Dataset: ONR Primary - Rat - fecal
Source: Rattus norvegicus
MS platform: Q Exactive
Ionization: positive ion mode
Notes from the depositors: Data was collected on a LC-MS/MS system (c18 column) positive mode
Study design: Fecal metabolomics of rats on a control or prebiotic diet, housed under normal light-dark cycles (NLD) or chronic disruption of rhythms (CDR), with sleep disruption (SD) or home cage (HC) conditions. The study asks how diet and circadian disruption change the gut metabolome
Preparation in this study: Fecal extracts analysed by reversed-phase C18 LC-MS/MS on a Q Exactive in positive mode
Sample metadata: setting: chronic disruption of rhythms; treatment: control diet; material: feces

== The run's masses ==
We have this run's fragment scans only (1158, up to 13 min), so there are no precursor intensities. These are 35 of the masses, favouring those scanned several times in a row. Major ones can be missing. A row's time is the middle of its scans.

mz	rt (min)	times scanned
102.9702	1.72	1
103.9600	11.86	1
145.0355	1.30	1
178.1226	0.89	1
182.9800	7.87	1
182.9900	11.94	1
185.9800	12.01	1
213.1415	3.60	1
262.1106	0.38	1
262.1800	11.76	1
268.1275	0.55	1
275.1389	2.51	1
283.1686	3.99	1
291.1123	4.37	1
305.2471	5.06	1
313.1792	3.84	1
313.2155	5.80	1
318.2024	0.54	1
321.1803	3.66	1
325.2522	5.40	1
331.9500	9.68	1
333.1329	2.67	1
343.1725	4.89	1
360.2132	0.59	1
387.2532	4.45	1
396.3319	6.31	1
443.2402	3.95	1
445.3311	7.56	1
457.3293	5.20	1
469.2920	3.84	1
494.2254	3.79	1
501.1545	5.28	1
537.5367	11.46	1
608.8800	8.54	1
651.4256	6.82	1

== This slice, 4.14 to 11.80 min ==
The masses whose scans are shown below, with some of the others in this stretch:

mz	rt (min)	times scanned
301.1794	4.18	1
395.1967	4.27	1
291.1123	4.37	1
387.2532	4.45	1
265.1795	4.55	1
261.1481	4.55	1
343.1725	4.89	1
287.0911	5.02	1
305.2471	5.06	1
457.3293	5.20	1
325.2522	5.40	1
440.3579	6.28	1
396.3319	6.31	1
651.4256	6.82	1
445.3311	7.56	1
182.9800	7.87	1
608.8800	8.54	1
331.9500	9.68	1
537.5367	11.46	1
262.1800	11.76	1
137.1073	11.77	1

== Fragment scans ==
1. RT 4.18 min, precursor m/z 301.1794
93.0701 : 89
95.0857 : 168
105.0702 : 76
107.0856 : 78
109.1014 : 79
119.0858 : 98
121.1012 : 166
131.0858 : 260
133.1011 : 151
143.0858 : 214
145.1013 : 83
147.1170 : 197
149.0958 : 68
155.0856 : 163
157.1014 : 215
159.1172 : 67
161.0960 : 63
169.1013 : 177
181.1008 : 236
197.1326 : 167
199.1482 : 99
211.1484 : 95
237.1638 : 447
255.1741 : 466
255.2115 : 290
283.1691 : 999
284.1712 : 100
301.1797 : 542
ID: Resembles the [M+H-H2O]+ spectrum of a known compound (CC1(C(=O)O)CCCC2(C)C1CCC13CC(CCC21)C1(CO)OC31, m/z 317.2111); the precursor differs by -CH4. Ion formula C19H25O3+. Treat the relationship as a lead only.

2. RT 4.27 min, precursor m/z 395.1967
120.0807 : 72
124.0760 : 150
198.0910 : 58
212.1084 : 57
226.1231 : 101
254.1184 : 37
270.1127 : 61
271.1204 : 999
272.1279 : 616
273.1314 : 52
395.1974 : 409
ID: Ion formula probably C23H27N2O4+.

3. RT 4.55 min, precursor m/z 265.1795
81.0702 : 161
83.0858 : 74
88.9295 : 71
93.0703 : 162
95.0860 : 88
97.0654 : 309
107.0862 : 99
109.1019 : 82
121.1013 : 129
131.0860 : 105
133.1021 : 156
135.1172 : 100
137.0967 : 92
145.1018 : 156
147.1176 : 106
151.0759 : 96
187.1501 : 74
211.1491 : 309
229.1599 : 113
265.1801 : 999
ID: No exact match. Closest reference: 3-Hydroxydecanoic acid, CCCCCCCC(O)CC(=O)O ([M+H]+ 189.1485), shifted by +76.0313 (+C6H4). That gives C16H24O3 ([M+H]+). The scaffold is a hypothesis.

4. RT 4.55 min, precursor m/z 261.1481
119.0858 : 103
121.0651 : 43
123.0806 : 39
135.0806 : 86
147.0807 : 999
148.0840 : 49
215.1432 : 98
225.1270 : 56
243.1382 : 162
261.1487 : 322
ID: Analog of 5-Methylmellein (Cc1ccc(O)c2c1CC(C)OC2=O); mass difference +68.0626, +C5H8. That gives C16H20O3 ([M+H]+). The formula is firmer than the structure.

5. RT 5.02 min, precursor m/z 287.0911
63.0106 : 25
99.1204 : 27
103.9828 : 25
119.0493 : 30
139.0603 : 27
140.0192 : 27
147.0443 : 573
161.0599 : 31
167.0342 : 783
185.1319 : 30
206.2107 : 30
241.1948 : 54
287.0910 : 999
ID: Composition C16H15O5+; not identified further. Class: Flavonoids.

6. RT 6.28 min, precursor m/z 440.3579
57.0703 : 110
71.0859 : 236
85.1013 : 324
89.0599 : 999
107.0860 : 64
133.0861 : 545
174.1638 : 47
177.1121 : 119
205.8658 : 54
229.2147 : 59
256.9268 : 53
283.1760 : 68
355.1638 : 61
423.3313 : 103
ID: C22H50NO7+; most likely C22H46O7 as [M+NH4]+. No structure assigned.
Chance of each structure for C22H46O7 [M+NH4]+:
  CCCCCCCCCCOCCOCCOCCOCCOCCOCCO, p=45%
  CC(C)CCCCCCCOCCOCCOCCOCCOCCOCCO, p=6%
  none of these, p=49%

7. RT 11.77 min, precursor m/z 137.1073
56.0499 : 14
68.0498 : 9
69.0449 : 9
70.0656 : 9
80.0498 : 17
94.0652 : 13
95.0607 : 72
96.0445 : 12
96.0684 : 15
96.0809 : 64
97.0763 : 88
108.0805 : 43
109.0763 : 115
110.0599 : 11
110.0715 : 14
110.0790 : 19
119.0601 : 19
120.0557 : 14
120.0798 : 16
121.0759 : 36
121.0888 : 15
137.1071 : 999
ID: Composition C8H13N2+; not identified further.

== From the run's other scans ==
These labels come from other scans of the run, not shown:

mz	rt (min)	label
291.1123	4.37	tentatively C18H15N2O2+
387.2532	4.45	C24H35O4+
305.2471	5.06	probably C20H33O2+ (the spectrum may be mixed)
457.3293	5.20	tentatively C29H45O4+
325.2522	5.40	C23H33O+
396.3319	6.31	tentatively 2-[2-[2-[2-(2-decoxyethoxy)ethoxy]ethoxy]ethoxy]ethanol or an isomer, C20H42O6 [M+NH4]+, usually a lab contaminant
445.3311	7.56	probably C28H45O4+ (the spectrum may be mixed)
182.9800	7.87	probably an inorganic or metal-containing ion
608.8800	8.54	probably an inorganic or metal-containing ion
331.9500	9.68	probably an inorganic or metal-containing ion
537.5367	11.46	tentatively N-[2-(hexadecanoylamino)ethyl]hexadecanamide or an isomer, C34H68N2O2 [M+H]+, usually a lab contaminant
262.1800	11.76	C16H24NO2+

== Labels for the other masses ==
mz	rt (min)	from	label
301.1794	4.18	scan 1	C19H25O3+
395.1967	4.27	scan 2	tentatively C23H27N2O4+
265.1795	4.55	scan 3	probably C16H24O3 [M+H]+
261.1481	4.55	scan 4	probably C16H20O3 [M+H]+
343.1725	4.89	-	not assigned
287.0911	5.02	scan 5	C16H15O5+
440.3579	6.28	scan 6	probably C22H46O7 [M+NH4]+
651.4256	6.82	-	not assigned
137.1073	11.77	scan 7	C8H13N2+